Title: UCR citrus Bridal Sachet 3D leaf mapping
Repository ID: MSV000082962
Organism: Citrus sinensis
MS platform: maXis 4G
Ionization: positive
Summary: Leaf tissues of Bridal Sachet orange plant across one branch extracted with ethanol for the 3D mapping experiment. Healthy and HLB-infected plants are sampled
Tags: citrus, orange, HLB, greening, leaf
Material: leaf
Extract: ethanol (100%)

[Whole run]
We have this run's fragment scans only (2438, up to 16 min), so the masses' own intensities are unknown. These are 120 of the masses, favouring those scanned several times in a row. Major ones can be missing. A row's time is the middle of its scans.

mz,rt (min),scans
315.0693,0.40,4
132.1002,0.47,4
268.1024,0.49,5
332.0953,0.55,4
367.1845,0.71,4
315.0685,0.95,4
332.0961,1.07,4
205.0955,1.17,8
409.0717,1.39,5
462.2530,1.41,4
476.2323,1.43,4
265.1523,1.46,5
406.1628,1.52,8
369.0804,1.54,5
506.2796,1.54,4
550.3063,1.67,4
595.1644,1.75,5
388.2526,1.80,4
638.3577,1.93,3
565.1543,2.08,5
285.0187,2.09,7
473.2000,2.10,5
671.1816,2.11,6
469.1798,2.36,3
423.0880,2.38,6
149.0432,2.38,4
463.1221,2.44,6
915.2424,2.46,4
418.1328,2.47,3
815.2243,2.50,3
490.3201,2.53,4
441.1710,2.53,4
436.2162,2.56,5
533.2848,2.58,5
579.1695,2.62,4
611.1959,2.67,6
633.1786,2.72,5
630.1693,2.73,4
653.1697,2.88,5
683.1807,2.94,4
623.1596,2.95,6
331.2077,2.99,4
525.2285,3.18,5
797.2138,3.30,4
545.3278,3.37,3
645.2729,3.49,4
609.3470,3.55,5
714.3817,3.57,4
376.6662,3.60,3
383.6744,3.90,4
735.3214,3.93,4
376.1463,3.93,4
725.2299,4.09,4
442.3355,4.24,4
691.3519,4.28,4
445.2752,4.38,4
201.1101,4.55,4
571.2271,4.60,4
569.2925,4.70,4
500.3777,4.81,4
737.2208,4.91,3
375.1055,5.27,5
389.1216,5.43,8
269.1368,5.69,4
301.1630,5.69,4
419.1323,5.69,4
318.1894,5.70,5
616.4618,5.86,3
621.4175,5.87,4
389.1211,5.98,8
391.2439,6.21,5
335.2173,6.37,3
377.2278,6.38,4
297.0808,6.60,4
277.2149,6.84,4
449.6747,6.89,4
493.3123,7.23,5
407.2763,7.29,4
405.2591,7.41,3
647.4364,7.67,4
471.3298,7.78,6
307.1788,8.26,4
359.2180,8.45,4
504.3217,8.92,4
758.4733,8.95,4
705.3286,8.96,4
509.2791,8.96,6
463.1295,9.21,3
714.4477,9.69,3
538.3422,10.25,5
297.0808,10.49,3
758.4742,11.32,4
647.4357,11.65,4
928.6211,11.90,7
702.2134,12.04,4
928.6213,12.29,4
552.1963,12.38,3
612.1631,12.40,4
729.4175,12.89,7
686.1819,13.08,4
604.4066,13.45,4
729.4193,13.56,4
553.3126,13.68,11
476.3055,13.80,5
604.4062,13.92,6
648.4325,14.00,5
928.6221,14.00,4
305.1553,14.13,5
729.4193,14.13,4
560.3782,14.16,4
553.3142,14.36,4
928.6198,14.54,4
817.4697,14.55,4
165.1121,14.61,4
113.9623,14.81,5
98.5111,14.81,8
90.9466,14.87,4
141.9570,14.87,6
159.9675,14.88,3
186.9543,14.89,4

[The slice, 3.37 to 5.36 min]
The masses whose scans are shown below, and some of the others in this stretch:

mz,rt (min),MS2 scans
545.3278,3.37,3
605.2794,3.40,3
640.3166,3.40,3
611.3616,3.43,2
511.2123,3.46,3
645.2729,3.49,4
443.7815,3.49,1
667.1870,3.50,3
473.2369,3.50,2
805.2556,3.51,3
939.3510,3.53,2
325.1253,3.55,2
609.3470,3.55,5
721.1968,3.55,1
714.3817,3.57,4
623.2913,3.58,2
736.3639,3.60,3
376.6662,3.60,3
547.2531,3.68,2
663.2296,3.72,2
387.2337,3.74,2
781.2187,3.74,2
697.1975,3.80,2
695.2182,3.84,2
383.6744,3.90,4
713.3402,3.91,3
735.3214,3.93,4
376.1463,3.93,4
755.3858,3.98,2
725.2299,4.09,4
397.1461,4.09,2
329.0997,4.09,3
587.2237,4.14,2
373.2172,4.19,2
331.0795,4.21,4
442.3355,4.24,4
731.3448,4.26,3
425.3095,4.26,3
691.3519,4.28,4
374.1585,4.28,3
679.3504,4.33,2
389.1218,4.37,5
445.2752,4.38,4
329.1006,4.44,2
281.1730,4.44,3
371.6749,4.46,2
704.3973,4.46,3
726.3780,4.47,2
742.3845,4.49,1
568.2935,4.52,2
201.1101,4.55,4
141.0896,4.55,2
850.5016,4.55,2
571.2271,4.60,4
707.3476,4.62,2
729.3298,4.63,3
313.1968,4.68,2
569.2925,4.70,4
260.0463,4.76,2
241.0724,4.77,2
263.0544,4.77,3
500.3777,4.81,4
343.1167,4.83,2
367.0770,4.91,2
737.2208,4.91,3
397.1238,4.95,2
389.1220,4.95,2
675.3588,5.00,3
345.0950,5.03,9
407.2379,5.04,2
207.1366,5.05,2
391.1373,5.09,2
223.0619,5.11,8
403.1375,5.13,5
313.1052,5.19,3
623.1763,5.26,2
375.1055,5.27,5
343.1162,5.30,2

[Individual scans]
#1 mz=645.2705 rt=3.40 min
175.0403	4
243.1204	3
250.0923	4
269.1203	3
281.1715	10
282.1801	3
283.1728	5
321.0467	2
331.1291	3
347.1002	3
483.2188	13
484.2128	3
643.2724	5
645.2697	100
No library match. No confident formula. Mass differences fit C6H10O5 to 483.2188.

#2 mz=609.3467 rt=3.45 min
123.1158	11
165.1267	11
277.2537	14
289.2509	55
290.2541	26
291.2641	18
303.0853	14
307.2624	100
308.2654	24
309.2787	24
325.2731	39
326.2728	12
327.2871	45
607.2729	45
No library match. No confident formula. Fragments with one fitting formula: 123.1158 C9H15+.

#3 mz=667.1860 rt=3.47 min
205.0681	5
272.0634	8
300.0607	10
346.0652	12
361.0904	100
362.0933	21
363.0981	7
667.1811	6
C30H35O17+; most likely C30H34O17 as [M+H]+. No structure assigned. Likely class: Flavonoids.
Peaks:
- m/z 667.1811 C30H35O17+ precursor
- m/z 361.0904 C18H17O8+
- m/z 346.0652 C17H14O8+•
- m/z 205.0681 C8H13O6+
Structure candidates for C30H34O17 [M+H]+, most likely first:
- 0.13 COc1cc(-c2cc(=O)c3c(O)c(OC)c(OC4OC(COC(=O)CC(C)(O)CC(=O)O)C(O)C(O)C4O)c(OC)c3o2)ccc1O
- 0.09 COc1cc(-c2cc(=O)c3c(O)c(OC)c(O)c(OC)c3o2)ccc1OC1OC(COC(=O)CC(C)(O)CC(=O)O)C(O)C(O)C1O
- 0.07 COc1cc(-c2cc(=O)c3c(O)c(OC)c(OC4OC(COC(=O)CC(C)(O)CC(=O)O)C(O)C(O)C4O)cc3o2)cc(OC)c1O (in silico)
- 0.71 other

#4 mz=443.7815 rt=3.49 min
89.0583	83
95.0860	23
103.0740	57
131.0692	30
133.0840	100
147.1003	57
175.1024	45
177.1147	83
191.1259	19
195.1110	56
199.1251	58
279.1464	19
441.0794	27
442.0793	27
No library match. No confident formula. Fragments with one fitting formula: 95.0860 C7H11+, 89.0583 C4H9O2+. Possible markers: 89.0583 (polyethylene glycol unit).

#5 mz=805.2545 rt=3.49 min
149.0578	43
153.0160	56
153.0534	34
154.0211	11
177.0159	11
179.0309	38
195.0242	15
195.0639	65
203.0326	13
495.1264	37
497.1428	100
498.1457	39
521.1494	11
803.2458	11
Ion formula probably C38H45O19+.
Peaks:
- m/z 521.1494 C21H29O15+
- m/z 495.1264 C26H23O10+
- m/z 203.0326 C11H7O4+
- m/z 195.0639 C10H11O4+
- m/z 177.0159 C9H5O4+
- m/z 153.0534 C8H9O3+
- m/z 153.0160 C7H5O4+
- m/z 149.0578 C9H9O2+

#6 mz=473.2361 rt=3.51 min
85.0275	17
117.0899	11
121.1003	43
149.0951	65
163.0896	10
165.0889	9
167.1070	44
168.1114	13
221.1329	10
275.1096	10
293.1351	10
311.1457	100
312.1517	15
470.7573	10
Ion formula probably C23H37O10+.
Peaks:
- m/z 311.1457 C16H23O6+
- m/z 293.1351 C16H21O5+
- m/z 275.1096 C12H19O7+
- m/z 165.0889 C10H13O2+
- m/z 149.0951 C10H13O+
- m/z 121.1003 C9H13+
- m/z 117.0899 C6H13O2+
- m/z 85.0275 C4H5O2+

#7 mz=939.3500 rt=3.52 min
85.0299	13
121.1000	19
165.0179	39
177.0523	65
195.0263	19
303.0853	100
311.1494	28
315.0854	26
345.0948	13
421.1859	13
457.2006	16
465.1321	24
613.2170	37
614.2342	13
C44H59O22+; most likely C44H58O22 as [M+H]+. No structure assigned. A better scan would help confirm this.
Peaks:
- m/z 613.2170 C21H41O20+
- m/z 421.1859 C15H33O13+
- m/z 345.0948 C18H17O7+
- m/z 315.0854 C17H15O6+
- m/z 303.0853 C16H15O6+
- m/z 195.0263 C9H7O5+
- m/z 177.0523 C10H9O3+
- m/z 165.0179 C8H5O4+
- m/z 121.1000 C9H13+

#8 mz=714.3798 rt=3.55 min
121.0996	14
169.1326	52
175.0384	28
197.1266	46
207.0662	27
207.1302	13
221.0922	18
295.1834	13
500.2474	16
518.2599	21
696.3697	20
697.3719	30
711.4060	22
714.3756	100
C35H52N7O9+; most likely C35H51N7O9 as [M+H]+. No structure assigned. A better scan would help confirm this.
Peaks:
- m/z 714.3756 C35H52N7O9+ precursor
- m/z 697.3719 C35H51N7O8+•
- m/z 696.3697 C35H50N7O8+
- m/z 500.2474 C25H34N5O6+
- m/z 221.0922 C14H11N3+•
- m/z 197.1266 C10H17N2O2+
- m/z 175.0384 C10H7O3+
- m/z 169.1326 C9H17N2O+
- m/z 121.0996 C9H13+
Structure candidates for C35H51N7O9 [M+H]+, most likely first:
- 0.19 CC(C)C1NC(=O)C2CCCN2C(=O)C(C(C)C)NC(=O)C2CCCN2C(=O)C(C(C)O)NC(=O)CNC(=O)C(Cc2ccc(O)cc2)NC1=O (in silico)
- 0.81 other

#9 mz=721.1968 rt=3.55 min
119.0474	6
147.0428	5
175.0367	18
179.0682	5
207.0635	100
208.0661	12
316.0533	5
Ion formula probably C33H37O18+.
Peaks:
- m/z 207.0635 C11H11O4+
- m/z 179.0682 C10H11O3+
- m/z 175.0367 C10H7O3+
- m/z 147.0428 C9H7O2+
- m/z 119.0474 C8H7O+

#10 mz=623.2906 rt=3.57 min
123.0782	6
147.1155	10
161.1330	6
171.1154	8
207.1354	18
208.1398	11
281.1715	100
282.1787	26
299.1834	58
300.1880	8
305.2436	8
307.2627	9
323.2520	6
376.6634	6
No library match. No confident formula. Mass differences fit C12H20O10 to 299.1834. Fragments with one fitting formula: 171.1154 C13H15+, 147.1155 C11H15+.

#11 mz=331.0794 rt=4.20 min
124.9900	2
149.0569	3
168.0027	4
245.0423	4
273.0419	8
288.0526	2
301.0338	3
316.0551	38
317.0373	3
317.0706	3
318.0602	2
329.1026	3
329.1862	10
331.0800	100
Ion formula C17H15O7+; adduct and structure open. Likely class: Flavonoids.
Peaks:
- m/z 331.0800 C17H15O7+ precursor
- m/z 316.0551 C16H12O7+•
- m/z 301.0338 C15H9O7+
- m/z 245.0423 C13H9O5+

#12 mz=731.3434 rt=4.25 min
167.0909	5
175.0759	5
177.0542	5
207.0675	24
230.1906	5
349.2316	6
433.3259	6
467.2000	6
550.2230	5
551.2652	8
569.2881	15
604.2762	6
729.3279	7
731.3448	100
Formula only (level 4): C38H44F2N8O5, [M+H]+.
Peaks:
- m/z 731.3448 C38H45F2N8O5+ precursor
- m/z 230.1906 C13H25FNO+
- m/z 175.0759 C8H12FO3+

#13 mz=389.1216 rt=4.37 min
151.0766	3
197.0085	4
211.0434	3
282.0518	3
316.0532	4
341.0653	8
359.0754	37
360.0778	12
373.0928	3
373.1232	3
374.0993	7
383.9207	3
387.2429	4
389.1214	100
[M+H]+ of C20H20O8: 5-Demethylnobiletin, COc1ccc(-c2cc(=O)c3c(O)c(OC)c(OC)c(OC)c3o2)cc1OC, or an isomer much like it.
Peaks:
- m/z 389.1214 C20H21O8+ precursor
- m/z 374.0993 C19H18O8+•
- m/z 359.0754 C18H15O8+
- m/z 341.0653 C18H13O7+
- m/z 316.0532 C16H12O7+•
- m/z 211.0434 C6H11O8+
Structure candidates for C20H20O8 [M+H]+, most likely first:
- 0.44 5-Demethylnobiletin, COc1ccc(-c2cc(=O)c3c(O)c(OC)c(OC)c(OC)c3o2)cc1OC
- 0.13 COc1ccc(-c2coc3c(OC)c(OC)c(OC)c(O)c3c2=O)cc1OC
- 0.09 UNII-8YB4C23QVN, COc1ccc(-c2cc(=O)c3c(OC)c(OC)c(O)c(OC)c3o2)cc1OC
- 0.34 other

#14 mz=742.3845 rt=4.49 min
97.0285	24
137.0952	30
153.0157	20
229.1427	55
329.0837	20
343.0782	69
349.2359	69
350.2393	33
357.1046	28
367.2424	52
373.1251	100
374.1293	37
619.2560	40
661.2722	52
C41H50F2N7O4+ fits the precursor's mass; [M+H]+ of C41H49F2N7O4. Structure not assigned.
Peaks:
- m/z 619.2560 C38H35F2N3O3+•

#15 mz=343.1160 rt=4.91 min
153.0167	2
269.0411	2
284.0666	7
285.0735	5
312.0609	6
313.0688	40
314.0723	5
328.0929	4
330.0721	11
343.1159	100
Level 3: C19H18O6 | [M+H]+ | 6-Demethoxytangeretin or isomer | COc1ccc(-c2cc(=O)c3c(OC)cc(OC)c(OC)c3o2)cc1. Class: Flavonoids.
Peaks:
- m/z 343.1159 C19H19O6+ precursor
- m/z 313.0688 C17H13O6+
- m/z 285.0735 C16H13O5+
- m/z 284.0666 C16H12O5+•
- m/z 153.0167 C7H5O4+

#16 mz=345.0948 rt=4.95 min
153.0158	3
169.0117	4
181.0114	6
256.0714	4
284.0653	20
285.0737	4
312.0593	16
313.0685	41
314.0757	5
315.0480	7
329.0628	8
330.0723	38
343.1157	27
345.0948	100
Tentatively Eupatorin, COc1ccc(-c2cc(=O)c3c(O)c(OC)c(OC)cc3o2)cc1O (C18H16O7, [M+H]+). Likely class: Flavonoids.
Peaks:
- m/z 345.0948 C18H17O7+ precursor
- m/z 330.0723 C17H14O7+•
- m/z 329.0628 C17H13O7+
- m/z 315.0480 C16H11O7+
- m/z 314.0757 C17H14O6+•
- m/z 313.0685 C17H13O6+
- m/z 312.0593 C17H12O6+•
- m/z 285.0737 C16H13O5+
- m/z 284.0653 C16H12O5+•
- m/z 181.0114 C8H5O5+
- m/z 169.0117 C7H5O5+
- m/z 153.0158 C7H5O4+
Structure candidates for C18H16O7 [M+H]+, most likely first:
- 0.58 Eupatorin, COc1ccc(-c2cc(=O)c3c(O)c(OC)c(OC)cc3o2)cc1O
- 0.09 Cirsilineol, COc1cc(-c2cc(=O)c3c(O)c(OC)c(OC)cc3o2)ccc1O
- 0.33 other

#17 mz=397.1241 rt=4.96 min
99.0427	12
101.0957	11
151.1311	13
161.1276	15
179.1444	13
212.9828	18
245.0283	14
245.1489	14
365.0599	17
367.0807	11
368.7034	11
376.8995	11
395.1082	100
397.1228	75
Ion formula probably C20H22NaO7+. A better scan would help confirm this.

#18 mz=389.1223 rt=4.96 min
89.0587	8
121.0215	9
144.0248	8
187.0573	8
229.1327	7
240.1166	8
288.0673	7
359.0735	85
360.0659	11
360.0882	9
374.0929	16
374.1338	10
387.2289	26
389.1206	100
C20H21O8+; most likely C20H20O8 as [M+H]+. No structure assigned. A better scan would help confirm this.
Peaks:
- m/z 389.1206 C20H21O8+ precursor
- m/z 359.0735 C18H15O8+
- m/z 187.0573 C8H11O5+
- m/z 89.0587 C4H9O2+

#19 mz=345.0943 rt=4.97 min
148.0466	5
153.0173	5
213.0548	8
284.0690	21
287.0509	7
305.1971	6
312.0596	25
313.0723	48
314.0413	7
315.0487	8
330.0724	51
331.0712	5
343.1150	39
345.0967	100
Ion formula C18H17O7+; adduct and structure open. A better scan would help confirm this.

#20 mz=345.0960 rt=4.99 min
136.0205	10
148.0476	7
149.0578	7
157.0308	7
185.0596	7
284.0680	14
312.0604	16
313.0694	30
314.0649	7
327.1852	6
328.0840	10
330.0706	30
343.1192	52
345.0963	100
C18H17O7+; most likely C18H16O7 as [M+H]+. No structure assigned.

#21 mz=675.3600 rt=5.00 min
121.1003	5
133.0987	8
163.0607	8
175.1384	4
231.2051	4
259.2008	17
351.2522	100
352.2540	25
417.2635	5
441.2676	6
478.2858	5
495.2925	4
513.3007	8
Ion formula probably C33H55O14+. A better scan would help confirm this.
Peaks:
- m/z 513.3007 C27H45O9+
- m/z 495.2925 C27H43O8+
- m/z 441.2676 C20H41O10+
- m/z 417.2635 C25H37O5+
- m/z 351.2522 C21H35O4+
- m/z 121.1003 C9H13+

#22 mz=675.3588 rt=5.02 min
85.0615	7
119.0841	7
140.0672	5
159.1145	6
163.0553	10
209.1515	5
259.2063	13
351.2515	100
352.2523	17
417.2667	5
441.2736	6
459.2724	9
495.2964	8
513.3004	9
Ion formula probably C33H55O14+. A better scan would help confirm this.
Peaks:
- m/z 513.3004 C27H45O9+
- m/z 351.2515 C21H35O4+
- m/z 209.1515 C13H21O2+
- m/z 159.1145 C12H15+
- m/z 119.0841 C9H11+

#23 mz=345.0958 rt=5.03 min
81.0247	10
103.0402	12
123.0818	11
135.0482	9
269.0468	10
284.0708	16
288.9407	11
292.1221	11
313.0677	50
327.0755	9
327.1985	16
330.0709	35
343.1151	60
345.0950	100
Ion formula probably C18H17O7+.

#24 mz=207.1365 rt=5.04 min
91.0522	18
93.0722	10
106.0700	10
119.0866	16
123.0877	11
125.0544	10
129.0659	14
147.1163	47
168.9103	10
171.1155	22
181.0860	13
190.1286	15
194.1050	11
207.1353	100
C13H19O2+; most likely C13H18O2 as [M+H]+. No structure assigned.

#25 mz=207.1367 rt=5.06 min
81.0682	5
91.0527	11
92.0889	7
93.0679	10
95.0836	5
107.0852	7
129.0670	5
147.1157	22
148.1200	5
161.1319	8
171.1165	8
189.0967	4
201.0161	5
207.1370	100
Ion formula C13H19O2+; adduct and structure open.
Peaks:
- m/z 207.1370 C13H19O2+ precursor
- m/z 171.1165 C13H15+
- m/z 161.1319 C12H17+
- m/z 147.1157 C11H15+
- m/z 107.0852 C8H11+
- m/z 95.0836 C7H11+
- m/z 91.0527 C7H7+
- m/z 81.0682 C6H9+

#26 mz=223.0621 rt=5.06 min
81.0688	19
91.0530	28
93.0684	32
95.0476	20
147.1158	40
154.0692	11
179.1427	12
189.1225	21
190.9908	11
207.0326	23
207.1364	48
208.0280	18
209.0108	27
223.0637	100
Likely calcium adduct ion: CaC10H15O3+. A better scan would help confirm this.

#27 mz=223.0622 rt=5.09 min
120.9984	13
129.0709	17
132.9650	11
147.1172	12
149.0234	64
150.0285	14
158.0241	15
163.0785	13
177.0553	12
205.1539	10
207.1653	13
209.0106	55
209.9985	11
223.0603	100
Likely calcium adduct ion: CaC10H15O3+. A better scan would help confirm this.

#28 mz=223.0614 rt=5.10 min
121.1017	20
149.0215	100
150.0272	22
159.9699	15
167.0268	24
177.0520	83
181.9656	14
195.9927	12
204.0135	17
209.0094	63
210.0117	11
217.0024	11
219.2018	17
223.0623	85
Likely calcium adduct ion: CaC10H15O3+.

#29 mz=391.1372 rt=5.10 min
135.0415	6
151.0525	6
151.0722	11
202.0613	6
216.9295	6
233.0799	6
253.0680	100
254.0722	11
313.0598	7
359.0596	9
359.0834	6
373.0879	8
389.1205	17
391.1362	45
C20H23O8+; most likely C20H22O8 as [M+H]+. No structure assigned.
Peaks:
- m/z 391.1362 C20H23O8+ precursor
- m/z 253.0680 C12H13O6+
- m/z 233.0799 C13H13O4+
- m/z 151.0525 C12H7+

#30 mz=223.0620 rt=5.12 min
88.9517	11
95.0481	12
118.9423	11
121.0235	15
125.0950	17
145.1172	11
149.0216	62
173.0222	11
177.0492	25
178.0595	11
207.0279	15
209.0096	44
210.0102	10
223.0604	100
Likely calcium adduct ion: CaC10H15O3+. A better scan would help confirm this.

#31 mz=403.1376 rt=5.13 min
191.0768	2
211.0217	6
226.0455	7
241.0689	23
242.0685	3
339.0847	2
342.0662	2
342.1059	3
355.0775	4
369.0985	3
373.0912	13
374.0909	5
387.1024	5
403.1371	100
C21H23O8+; most likely C21H22O8 as [M+H]+. No structure assigned. Likely class: Flavonoids.
Peaks:
- m/z 403.1371 C21H23O8+ precursor
- m/z 387.1024 C20H19O8+
- m/z 373.0912 C19H17O8+
- m/z 355.0775 C19H15O7+
- m/z 342.1059 C19H18O6+•
- m/z 339.0847 C19H15O6+
- m/z 241.0689 C11H13O6+
- m/z 226.0455 C10H10O6+•
- m/z 211.0217 C9H7O6+
Structure candidates for C21H22O8 [M+H]+, most likely first:
- 0.10 Hexamethylquercetagetin, COc1ccc(-c2oc3cc(OC)c(OC)c(OC)c3c(=O)c2OC)cc1OC
- 0.07 COc1ccc(OC)c(-c2cc(=O)c3c(OC)c(OC)c(OC)c(OC)c3o2)c1
- 0.06 Nobiletin, COc1ccc(-c2cc(=O)c3c(OC)c(OC)c(OC)c(OC)c3o2)cc1OC
- 0.77 other

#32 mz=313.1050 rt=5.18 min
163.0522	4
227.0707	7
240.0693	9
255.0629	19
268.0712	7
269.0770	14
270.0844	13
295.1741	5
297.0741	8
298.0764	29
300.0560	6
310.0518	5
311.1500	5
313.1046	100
C18H17O5+; most likely C18H16O5 as [M+H]+. No structure assigned.

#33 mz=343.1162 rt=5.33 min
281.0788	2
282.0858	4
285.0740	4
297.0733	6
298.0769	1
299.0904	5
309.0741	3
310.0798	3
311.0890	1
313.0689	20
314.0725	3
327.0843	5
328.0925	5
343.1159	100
Scutellarein tetramethyl ether, C19H18O6, [M+H]+, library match (level 2). SMILES COc1ccc(-c2cc(=O)c3c(OC)c(OC)c(OC)cc3o2)cc1 Ambiguous: 7,3',4',5'-tetramethoxyflavone (COc1ccc2c(=O)cc(-c3cc(OC)c(OC)c(OC)c3)oc2c1) fits too. Compound class: Flavonoids.
Peaks:
- m/z 343.1159 C19H19O6+ precursor
- m/z 328.0925 C18H16O6+•
- m/z 327.0843 C18H15O6+
- m/z 313.0689 C17H13O6+
- m/z 311.0890 C18H15O5+
- m/z 310.0798 C18H14O5+•
- m/z 309.0741 C18H13O5+
- m/z 299.0904 C17H15O5+
- m/z 297.0733 C17H13O5+
- m/z 285.0740 C16H13O5+
- m/z 282.0858 C17H14O4+•
- m/z 281.0788 C17H13O4+

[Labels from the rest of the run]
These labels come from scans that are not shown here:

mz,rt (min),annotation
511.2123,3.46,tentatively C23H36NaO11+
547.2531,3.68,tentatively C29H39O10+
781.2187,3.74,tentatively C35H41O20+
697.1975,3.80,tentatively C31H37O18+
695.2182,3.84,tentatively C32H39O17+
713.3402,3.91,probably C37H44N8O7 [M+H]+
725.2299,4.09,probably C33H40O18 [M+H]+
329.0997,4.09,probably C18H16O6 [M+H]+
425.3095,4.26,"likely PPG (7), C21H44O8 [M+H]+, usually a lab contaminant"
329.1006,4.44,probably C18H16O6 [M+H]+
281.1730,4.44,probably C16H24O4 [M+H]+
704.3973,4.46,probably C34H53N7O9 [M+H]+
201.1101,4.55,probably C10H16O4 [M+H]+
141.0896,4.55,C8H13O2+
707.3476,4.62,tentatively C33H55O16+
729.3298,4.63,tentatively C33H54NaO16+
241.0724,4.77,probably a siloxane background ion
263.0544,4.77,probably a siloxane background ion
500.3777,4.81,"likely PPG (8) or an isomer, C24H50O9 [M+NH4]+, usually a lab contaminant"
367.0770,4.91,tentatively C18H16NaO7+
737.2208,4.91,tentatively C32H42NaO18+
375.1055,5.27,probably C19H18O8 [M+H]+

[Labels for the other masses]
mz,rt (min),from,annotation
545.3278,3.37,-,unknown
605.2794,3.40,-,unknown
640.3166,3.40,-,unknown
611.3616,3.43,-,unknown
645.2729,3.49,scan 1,unknown
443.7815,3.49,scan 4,unknown
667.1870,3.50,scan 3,probably C30H34O17 [M+H]+
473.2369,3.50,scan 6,tentatively C23H37O10+
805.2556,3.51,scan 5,tentatively C38H45O19+
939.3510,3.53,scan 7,probably C44H58O22 [M+H]+
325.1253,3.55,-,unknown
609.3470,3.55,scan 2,unknown
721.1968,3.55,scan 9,tentatively C33H37O18+
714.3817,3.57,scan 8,probably C35H51N7O9 [M+H]+
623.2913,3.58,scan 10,unknown
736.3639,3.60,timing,probably [M+Na]+ of the molecule that gives 714.3817 (C35H51N7O9)
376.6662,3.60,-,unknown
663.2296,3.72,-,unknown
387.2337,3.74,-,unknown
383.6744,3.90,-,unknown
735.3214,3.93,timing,probably [M+Na]+ of the molecule that gives 713.3402 (C37H44N8O7)
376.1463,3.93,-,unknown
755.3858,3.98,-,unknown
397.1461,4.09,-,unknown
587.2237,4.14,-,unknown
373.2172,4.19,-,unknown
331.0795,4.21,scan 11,C17H15O7+
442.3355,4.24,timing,"probably [M+NH4]+ of the molecule that gives 425.3095 (likely PPG (7)), usually a lab contaminant"
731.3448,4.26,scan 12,probably C38H44F2N8O5 [M+H]+
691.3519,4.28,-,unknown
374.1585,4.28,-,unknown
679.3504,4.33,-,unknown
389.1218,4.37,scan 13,"5-Demethylnobiletin or an isomer, C20H20O8 [M+H]+"
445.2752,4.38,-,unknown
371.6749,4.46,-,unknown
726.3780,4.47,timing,probably [M+Na]+ of the molecule that gives 704.3973 (C34H53N7O9)
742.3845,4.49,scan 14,probably C41H49F2N7O4 [M+H]+
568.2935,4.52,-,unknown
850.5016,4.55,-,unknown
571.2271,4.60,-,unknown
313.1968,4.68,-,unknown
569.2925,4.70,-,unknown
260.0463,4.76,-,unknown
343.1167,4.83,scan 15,"tentatively 6-Demethoxytangeretin or an isomer, C19H18O6 [M+H]+"
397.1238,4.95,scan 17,tentatively C20H22NaO7+
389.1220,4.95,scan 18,probably C20H20O8 [M+H]+
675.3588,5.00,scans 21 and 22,tentatively C33H55O14+
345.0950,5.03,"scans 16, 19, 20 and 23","tentatively Eupatorin, C18H16O7 [M+H]+"
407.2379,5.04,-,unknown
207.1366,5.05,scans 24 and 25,probably C13H18O2 [M+H]+
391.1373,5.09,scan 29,probably C20H22O8 [M+H]+
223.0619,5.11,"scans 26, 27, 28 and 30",probably a calcium adduct ion
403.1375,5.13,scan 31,probably C21H22O8 [M+H]+
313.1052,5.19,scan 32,probably C18H16O5 [M+H]+
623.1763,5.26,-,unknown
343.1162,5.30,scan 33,"putatively Scutellarein tetramethyl ether or an isomer, C19H18O6 [M+H]+"

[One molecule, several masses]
- At 3.57 min, 2 masses probably come from one molecule, C35H51N7O9: 714.3817 [M+H]+ and 736.3639 [M+Na]+.
- At 3.91 min, 2 masses probably come from one molecule, C37H44N8O7: 713.3402 [M+H]+ and 735.3214 [M+Na]+.
- At 4.26 min, 2 masses probably come from one molecule, likely PPG (7) (C21H44O8), usually a lab contaminant: 425.3095 [M+H]+ and 442.3355 [M+NH4]+.
- At 4.46 min, 2 masses probably come from one molecule, C34H53N7O9: 704.3973 [M+H]+ and 726.3780 [M+Na]+.